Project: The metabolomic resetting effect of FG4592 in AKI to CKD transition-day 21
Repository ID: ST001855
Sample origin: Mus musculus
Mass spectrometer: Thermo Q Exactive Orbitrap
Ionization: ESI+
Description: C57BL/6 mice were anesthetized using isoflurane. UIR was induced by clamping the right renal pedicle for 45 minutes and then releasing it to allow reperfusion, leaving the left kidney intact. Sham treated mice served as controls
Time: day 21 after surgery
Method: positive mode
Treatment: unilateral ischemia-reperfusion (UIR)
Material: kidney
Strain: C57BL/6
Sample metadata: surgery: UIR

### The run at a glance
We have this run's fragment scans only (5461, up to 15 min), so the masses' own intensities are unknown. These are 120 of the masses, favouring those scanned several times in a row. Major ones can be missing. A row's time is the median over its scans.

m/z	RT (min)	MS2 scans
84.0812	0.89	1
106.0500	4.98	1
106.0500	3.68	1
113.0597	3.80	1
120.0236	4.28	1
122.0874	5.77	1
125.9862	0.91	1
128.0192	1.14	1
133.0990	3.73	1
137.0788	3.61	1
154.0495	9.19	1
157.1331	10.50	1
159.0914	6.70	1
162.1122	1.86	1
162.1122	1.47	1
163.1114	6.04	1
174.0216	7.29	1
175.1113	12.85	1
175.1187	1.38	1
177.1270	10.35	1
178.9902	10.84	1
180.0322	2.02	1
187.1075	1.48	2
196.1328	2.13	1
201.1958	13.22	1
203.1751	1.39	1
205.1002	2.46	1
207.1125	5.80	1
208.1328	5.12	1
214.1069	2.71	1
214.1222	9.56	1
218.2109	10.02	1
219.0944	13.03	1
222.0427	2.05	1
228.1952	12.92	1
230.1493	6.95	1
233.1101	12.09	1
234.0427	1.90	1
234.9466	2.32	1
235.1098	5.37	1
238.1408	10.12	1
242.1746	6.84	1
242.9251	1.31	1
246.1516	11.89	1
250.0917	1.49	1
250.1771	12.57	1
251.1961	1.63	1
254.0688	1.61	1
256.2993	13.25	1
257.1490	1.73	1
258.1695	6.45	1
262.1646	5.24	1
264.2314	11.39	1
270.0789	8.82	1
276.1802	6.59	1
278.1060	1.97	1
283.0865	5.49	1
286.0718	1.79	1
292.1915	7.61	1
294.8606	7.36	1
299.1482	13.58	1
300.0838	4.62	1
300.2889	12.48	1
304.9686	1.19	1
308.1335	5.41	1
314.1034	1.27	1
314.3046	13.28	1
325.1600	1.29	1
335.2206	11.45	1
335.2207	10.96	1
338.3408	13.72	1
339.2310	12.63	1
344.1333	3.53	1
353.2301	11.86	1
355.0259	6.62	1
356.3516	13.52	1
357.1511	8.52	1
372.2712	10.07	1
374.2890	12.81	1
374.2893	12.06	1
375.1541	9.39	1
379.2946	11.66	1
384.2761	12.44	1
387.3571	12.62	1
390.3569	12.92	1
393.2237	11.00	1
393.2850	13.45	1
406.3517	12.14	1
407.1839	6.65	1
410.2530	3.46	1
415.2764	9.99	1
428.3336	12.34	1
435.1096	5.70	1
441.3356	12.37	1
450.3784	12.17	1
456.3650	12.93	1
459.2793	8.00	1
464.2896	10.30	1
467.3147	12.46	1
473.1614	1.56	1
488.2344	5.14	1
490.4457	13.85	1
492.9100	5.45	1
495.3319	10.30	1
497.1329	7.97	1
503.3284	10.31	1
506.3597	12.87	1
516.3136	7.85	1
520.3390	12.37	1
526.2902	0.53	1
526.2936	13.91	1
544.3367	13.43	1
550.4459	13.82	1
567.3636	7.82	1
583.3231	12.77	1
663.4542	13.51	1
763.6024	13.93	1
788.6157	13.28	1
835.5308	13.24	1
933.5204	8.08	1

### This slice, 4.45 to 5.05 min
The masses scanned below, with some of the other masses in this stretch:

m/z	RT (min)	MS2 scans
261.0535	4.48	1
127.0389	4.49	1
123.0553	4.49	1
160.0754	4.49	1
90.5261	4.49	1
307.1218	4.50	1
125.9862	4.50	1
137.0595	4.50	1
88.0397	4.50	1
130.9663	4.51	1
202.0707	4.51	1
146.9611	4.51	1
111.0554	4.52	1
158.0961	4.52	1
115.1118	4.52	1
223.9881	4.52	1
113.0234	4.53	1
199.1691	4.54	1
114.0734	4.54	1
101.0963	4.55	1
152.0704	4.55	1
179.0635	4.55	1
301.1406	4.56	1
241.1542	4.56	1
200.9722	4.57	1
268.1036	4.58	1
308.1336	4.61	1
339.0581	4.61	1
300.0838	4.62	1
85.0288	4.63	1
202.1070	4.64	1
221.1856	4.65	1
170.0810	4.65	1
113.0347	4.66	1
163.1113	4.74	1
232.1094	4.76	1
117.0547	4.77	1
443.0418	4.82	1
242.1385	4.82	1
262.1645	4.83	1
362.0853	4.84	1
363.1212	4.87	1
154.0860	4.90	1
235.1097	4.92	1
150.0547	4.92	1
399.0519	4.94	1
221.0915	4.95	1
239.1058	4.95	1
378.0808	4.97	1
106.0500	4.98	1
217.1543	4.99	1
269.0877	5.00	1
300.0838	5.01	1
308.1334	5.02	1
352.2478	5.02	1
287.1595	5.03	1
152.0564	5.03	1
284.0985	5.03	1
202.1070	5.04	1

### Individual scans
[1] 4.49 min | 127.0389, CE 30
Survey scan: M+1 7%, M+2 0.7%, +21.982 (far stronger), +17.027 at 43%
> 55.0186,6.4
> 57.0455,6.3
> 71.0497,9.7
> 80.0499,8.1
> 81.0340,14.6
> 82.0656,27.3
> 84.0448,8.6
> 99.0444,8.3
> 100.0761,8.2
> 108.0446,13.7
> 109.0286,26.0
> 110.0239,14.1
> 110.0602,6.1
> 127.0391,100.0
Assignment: Mass differences fit H2O to 109.0286, CO to 99.0444, CH2O2 to 81.0340. By mass alone: 109.0286 C6H5O2+, 99.0444 C5H7O2+, 81.0340 C5H5O+, 71.0497 C4H7O+.

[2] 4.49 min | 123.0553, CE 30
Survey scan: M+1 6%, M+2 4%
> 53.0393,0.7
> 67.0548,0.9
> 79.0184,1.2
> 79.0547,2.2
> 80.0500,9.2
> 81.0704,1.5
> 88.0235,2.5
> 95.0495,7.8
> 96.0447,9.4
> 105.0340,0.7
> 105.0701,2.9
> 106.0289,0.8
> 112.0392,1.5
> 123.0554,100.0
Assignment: [M+H]+ of C6H6N2O; best candidate, uncertain: Nicotinamide, NC(=O)c1cccnc1. Likely class: Pyridines and derivatives.
Peaks:
m/z 123.0554 C6H7N2O+ precursor
m/z 106.0289 C6H4NO+ (loss of NH3)
m/z 96.0447 C5H6NO+ (loss of HCN)
m/z 80.0500 C5H6N+ (loss of HNCO)
m/z 79.0184 C5H3O+ (loss of CH4N2)
m/z 67.0548 C5H7+ (loss of CN2O)
m/z 53.0393 C4H5+ (loss of C2H2N2O)
Ranked candidates for C6H6N2O [M+H]+:
Nicotinamide, NC(=O)c1cccnc1 (65%)
something else (35%)

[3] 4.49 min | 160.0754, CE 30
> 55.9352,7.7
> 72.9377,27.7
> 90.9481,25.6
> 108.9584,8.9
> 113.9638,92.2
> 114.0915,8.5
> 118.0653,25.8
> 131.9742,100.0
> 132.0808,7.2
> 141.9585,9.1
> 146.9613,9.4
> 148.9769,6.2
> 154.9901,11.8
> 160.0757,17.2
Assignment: Ion formula probably C10H10NO+. The call may need more than this one scan. Much of the strong signal is not assigned to this ion. The spectrum may be mixed.

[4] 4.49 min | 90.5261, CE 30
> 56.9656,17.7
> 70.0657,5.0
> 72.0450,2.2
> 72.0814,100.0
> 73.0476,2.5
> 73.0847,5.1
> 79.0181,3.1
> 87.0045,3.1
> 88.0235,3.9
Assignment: Not annotated. The spectrum may be mixed.

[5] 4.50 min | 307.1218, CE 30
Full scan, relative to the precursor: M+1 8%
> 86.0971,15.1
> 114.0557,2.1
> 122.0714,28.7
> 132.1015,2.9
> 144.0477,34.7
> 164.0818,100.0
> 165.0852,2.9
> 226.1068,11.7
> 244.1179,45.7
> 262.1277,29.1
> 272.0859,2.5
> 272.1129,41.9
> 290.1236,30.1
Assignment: Ion C14H19N4O2S+, likely [M]+ of C14H19N4O2S; structure open. A better scan would help confirm this.
Peaks:
m/z 164.0818 C8H10N3O+
m/z 144.0477 C6H10NOS+
m/z 122.0714 C6H8N3+
m/z 86.0971 C5H12N+
Ranked candidates for C14H19N4O2S [M]+:
CC(=O)Nc1nc(C)ncc1C[n+]1csc(CCO)c1C (in silico) (14%)
something else (86%)

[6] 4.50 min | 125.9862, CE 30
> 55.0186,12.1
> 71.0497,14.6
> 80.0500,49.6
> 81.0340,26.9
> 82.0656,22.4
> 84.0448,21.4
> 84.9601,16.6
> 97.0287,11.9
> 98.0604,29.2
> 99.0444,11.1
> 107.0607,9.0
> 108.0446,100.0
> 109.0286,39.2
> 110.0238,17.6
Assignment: No annotation. The spectrum may be mixed.

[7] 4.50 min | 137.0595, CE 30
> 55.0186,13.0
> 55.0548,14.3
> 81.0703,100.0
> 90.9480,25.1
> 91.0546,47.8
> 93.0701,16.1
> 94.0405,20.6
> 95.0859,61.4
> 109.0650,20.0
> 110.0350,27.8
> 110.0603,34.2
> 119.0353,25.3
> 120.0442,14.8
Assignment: Ion C8H9O2+, likely [M+H]+ of C8H8O2; structure open. The spectrum may be mixed.
Peaks:
m/z 109.0650 C7H9O+ (loss of CO)
m/z 93.0701 C7H9+ (loss of CO2)
m/z 91.0546 C7H7+ (loss of CH2O2)
m/z 81.0703 C6H9+ (loss of C2O2)
m/z 55.0548 C4H7+ (loss of C4H2O2)
m/z 55.0186 C3H3O+ (loss of C5H6O)
Ranked candidates for C8H8O2 [M+H]+:
Phenylacetic acid, O=C(O)Cc1ccccc1 (36%)
something else (64%)

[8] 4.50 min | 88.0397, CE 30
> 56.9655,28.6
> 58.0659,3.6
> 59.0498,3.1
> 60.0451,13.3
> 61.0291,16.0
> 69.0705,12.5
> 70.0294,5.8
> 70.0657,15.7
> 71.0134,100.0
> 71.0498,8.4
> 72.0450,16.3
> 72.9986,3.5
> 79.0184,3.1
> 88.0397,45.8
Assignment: Mass differences fit NH3 to 71.0134. By mass alone: 72.0450 C3H6NO+, 71.0134 C3H3O2+. The spectrum may be mixed.

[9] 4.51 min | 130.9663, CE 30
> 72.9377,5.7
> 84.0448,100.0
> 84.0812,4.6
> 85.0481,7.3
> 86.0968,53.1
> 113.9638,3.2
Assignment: Unknown. The spectrum may be mixed.

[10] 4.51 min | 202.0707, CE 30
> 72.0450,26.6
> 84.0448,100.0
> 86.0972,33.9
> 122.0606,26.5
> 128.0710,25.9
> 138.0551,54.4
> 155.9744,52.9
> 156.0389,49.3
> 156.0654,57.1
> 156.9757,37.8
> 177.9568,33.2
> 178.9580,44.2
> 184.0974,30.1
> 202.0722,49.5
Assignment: The ion is C8H12NO5+. Likely class: Carboxylic acids and derivatives.
Peaks:
m/z 202.0722 C8H12NO5+ precursor
m/z 156.0654 C7H10NO3+ (loss of CH2O2)
m/z 138.0551 C7H8NO2+ (loss of CH2O2 + H2O)
m/z 128.0710 C6H10NO2+ (loss of C2H2O3)
m/z 122.0606 C7H8NO+ (loss of CH4O4)
m/z 86.0972 C5H12N+
m/z 84.0448 C4H6NO+
m/z 72.0450 C3H6NO+

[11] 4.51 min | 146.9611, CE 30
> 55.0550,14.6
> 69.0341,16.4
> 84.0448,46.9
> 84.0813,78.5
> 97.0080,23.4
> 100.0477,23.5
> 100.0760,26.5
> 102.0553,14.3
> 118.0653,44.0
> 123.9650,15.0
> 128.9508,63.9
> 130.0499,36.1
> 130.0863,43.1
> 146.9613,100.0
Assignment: Mass differences fit H2O to 128.9508. The spectrum may be mixed.

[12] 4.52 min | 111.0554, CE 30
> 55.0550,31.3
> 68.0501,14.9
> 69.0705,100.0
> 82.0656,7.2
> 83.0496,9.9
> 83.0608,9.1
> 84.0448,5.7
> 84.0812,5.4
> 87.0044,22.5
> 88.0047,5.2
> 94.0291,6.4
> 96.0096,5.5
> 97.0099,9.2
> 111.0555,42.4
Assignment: Ion formula probably C5H7N2O+. The call may need more than this one scan. The spectrum may be mixed.

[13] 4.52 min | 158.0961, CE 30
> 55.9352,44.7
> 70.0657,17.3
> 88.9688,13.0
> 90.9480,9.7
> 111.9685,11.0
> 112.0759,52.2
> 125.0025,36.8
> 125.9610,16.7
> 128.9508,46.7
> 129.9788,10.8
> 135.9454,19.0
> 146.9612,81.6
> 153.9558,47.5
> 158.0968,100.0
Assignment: By mass alone: 70.0657 C4H8N+. The spectrum may be mixed.

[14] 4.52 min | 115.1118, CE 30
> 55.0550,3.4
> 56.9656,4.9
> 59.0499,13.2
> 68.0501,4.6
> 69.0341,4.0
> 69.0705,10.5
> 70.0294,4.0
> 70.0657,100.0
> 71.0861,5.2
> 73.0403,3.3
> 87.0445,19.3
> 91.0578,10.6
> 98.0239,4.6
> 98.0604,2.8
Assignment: By mass alone: 71.0861 C5H11+, 70.0657 C4H8N+. The spectrum may be mixed.

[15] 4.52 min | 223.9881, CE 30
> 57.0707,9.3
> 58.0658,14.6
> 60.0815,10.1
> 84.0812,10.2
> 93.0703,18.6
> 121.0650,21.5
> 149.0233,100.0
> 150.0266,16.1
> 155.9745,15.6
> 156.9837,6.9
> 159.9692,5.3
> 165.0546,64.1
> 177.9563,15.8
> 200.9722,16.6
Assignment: By mass alone: 149.0233 C8H5O3+. The spectrum may be mixed.

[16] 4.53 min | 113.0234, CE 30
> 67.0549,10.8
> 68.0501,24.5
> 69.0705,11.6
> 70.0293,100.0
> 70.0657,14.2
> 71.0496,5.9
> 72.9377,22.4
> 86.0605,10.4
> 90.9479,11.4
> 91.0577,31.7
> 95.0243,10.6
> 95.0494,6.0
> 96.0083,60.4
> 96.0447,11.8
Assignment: No annotation. The spectrum may be mixed.

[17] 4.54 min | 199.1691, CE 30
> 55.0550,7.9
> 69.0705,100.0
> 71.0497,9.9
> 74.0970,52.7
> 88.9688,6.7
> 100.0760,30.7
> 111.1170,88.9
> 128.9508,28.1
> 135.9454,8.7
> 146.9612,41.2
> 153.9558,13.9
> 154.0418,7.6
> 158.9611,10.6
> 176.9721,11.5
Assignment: The ion is C12H23O2+. A better scan would help confirm this. The spectrum may be mixed.
Peaks:
m/z 111.1170 C8H15+ (loss of C4H8O2)
m/z 71.0497 C4H7O+
m/z 69.0705 C5H9+
m/z 55.0550 C4H7+

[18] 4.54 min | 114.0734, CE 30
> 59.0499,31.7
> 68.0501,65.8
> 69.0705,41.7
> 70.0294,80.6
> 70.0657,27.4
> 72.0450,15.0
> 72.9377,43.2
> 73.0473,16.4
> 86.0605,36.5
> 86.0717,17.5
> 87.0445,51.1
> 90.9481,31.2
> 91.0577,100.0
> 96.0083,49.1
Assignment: Unknown. The spectrum may be mixed.

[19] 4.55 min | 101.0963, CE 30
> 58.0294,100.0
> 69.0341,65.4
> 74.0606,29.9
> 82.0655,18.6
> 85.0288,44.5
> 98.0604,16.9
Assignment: No confident match or formula. The spectrum may be mixed.

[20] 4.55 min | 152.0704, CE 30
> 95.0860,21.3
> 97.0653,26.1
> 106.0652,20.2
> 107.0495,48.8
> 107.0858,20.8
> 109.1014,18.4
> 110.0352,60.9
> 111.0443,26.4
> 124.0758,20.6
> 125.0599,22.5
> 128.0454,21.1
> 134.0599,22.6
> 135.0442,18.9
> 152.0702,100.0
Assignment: The ion is C8H10NO2+. The spectrum may be mixed.
Peaks:
m/z 152.0702 C8H10NO2+ precursor
m/z 135.0442 C8H7O2+ (loss of NH3)
m/z 134.0599 C8H8NO+ (loss of H2O)
m/z 125.0599 C7H9O2+ (loss of HCN)
m/z 124.0758 C7H10NO+ (loss of CO)
m/z 111.0443 C6H7O2+ (loss of C2H3N)
m/z 107.0495 C7H7O+ (loss of CH3NO)
m/z 106.0652 C7H8N+ (loss of CH2O2)
m/z 97.0653 C6H9O+ (loss of C2HNO)

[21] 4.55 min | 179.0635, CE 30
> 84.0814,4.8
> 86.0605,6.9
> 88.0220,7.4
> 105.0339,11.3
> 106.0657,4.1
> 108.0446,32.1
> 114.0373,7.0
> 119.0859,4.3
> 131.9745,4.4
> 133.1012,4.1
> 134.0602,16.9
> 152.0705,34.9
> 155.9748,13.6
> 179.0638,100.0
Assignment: By mass alone: 119.0859 C9H11+, 106.0657 C7H8N+.

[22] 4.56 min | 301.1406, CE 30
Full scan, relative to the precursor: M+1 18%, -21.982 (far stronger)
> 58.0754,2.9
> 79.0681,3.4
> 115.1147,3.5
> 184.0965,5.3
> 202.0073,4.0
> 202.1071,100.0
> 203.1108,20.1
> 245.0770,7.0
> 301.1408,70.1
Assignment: Ion formula probably C16H22NaO4+. A better scan would help confirm this. Much of the strong signal is not assigned to this ion.

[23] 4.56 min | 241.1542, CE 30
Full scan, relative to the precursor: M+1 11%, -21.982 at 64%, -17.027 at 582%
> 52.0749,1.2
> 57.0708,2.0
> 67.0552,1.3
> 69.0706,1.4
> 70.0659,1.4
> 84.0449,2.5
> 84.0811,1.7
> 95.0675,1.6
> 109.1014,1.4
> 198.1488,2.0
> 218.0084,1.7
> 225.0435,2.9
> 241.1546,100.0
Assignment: Ion formula probably C12H21N2O3+.
Peaks:
m/z 241.1546 C12H21N2O3+ precursor
m/z 198.1488 C11H20NO2+ (loss of HNCO)
m/z 109.1014 C8H13+
m/z 84.0811 C5H10N+
m/z 84.0449 C4H6NO+
m/z 70.0659 C4H8N+
m/z 69.0706 C5H9+
m/z 67.0552 C5H7+
m/z 57.0708 C4H9+
Ranked candidates for C12H20N2O3 [M+H]+:
5-(3-methylbutyl)-5-propyl-1,3-diazinane-2,4,6-trione, CCCC1(CCC(C)C)C(=O)NC(=O)NC1=O (13%)
5-(2-methylbutyl)-5-propyl-1,3-diazinane-2,4,6-trione, CCCC1(CC(C)CC)C(=O)NC(=O)NC1=O (12%)
5-pentan-3-yl-5-propyl-1,3-diazinane-2,4,6-trione, CCCC1(C(CC)CC)C(=O)NC(=O)NC1=O (5%)
something else (70%)

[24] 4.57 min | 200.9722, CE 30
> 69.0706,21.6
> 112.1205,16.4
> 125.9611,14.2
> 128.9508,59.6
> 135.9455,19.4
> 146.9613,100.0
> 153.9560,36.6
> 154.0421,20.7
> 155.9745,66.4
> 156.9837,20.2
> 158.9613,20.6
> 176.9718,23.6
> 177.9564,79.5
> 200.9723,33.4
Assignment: Likely inorganic or metal-containing ion. The spectrum may be mixed.

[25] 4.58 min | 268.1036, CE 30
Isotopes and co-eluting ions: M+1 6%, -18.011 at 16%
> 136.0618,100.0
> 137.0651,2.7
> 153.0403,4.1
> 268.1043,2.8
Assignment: The ion is C10H14N5O4+.
Peaks:
m/z 268.1043 C10H14N5O4+ precursor
m/z 153.0403 C5H5N4O2+
m/z 136.0618 C5H6N5+
Ranked candidates for C10H13N5O4 [M+H]+:
2-(hydroxymethyl)-5-(2-imino-1H-purin-9-yl)oxolane-3,4-diol, N=c1nc2c(c[nH]1)ncn2C1OC(CO)C(O)C1O (8%)
Adenosine, Nc1ncnc2c1ncn2C1OC(CO)C(O)C1O (5%)
2-(6-aminopurin-9-yl)-5-methoxyoxolane-3,4-diol, COC1OC(n2cnc3c(N)ncnc32)C(O)C1O (4%)
Nc1nncc2c1ncn2C1OC(CO)C(O)C1O (4%)
2-(6-aminopurin-9-yl)oxane-3,4,5-triol, Nc1ncnc2c1ncn2C1OCC(O)C(O)C1O (3%)
something else (76%)

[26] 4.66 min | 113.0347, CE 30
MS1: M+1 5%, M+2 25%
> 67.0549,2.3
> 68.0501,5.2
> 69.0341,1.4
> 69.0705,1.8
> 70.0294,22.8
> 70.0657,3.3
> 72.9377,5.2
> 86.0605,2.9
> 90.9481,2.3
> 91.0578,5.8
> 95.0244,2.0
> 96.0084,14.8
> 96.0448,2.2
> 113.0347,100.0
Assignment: Ion C4H5N2O2+, likely [M+H]+ of C4H4N2O2; structure open.
Peaks:
m/z 113.0347 C4H5N2O2+ precursor
m/z 96.0084 C4H2NO2+ (loss of NH3)
m/z 95.0244 C4H3N2O+ (loss of H2O)
m/z 70.0294 C3H4NO+ (loss of HNCO)
Ranked candidates for C4H4N2O2 [M+H]+:
Uracil, O=c1cc[nH]c(=O)[nH]1 (34%)
something else (66%)

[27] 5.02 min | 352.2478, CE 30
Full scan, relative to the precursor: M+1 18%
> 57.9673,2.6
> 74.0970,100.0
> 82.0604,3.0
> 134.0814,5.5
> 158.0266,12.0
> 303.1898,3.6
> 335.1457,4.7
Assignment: Ion formula probably C20H34NO4+.
Peaks:
m/z 134.0814 C5H12NO3+
m/z 74.0970 C4H12N+

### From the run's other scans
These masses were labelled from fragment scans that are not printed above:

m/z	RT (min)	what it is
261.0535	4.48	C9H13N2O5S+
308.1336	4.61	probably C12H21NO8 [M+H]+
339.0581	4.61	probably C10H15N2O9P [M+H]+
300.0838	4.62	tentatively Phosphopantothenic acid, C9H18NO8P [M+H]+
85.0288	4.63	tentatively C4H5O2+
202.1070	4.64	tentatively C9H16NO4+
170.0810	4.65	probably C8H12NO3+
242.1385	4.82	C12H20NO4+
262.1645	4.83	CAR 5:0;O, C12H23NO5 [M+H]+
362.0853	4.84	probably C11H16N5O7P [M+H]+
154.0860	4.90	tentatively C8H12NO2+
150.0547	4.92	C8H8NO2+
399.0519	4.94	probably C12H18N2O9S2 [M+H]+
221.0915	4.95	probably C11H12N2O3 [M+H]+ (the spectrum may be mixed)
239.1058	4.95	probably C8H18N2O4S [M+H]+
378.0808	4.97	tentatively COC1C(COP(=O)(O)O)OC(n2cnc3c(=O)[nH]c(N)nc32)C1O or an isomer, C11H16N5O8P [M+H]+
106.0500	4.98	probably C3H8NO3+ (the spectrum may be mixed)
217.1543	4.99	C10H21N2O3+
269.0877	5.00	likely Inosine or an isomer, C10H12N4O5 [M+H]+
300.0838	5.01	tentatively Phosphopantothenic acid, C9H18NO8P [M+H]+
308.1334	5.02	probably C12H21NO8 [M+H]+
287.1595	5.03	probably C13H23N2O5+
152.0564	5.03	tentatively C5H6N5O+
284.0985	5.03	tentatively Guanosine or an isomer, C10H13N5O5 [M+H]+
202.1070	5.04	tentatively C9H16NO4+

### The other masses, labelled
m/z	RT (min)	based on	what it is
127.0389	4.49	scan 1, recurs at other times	unknown (perhaps background, or a peak's tail)
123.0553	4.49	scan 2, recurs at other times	tentatively Nicotinamide, C6H6N2O [M+H]+ (perhaps background, or a peak's tail)
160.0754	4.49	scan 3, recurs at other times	tentatively C10H10NO+ (the spectrum may be mixed) (perhaps background, or a peak's tail)
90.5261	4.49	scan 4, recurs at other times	unknown (perhaps background, or a peak's tail)
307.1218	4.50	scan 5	probably C14H19N4O2S [M]+
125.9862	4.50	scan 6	unknown
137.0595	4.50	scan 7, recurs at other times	probably C8H8O2 [M+H]+ (the spectrum may be mixed) (perhaps background, or a peak's tail)
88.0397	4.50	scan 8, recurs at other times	unknown (perhaps background, or a peak's tail)
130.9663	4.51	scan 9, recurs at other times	unknown (perhaps background, or a peak's tail)
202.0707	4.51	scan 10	C8H12NO5+
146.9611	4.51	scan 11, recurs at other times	unknown (perhaps background, or a peak's tail)
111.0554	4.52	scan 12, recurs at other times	tentatively C5H7N2O+ (the spectrum may be mixed) (perhaps background, or a peak's tail)
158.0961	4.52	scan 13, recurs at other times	unknown (perhaps background, or a peak's tail)
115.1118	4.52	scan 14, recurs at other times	unknown (perhaps background, or a peak's tail)
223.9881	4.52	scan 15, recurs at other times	unknown (perhaps background, or a peak's tail)
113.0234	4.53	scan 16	unknown
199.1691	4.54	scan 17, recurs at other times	probably C12H23O2+ (the spectrum may be mixed) (perhaps background, or a peak's tail)
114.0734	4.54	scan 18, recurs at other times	unknown (perhaps background, or a peak's tail)
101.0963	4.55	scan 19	unknown
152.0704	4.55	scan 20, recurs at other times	C8H10NO2+ (the spectrum may be mixed) (perhaps background, or a peak's tail)
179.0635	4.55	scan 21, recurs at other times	unknown (perhaps background, or a peak's tail)
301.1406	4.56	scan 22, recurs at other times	tentatively C16H22NaO4+ (the spectrum may be mixed) (perhaps background, or a peak's tail)
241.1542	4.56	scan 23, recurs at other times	tentatively C12H21N2O3+ (perhaps background, or a peak's tail)
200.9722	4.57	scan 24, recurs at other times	probably an inorganic or metal-containing ion (perhaps background, or a peak's tail)
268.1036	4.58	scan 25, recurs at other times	C10H14N5O4+ (perhaps background, or a peak's tail)
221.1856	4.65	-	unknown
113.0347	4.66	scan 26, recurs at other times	probably C4H4N2O2 [M+H]+ (perhaps background, or a peak's tail)
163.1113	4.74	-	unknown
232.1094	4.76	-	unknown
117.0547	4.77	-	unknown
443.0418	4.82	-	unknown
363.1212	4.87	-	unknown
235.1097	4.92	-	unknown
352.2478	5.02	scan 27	tentatively C20H34NO4+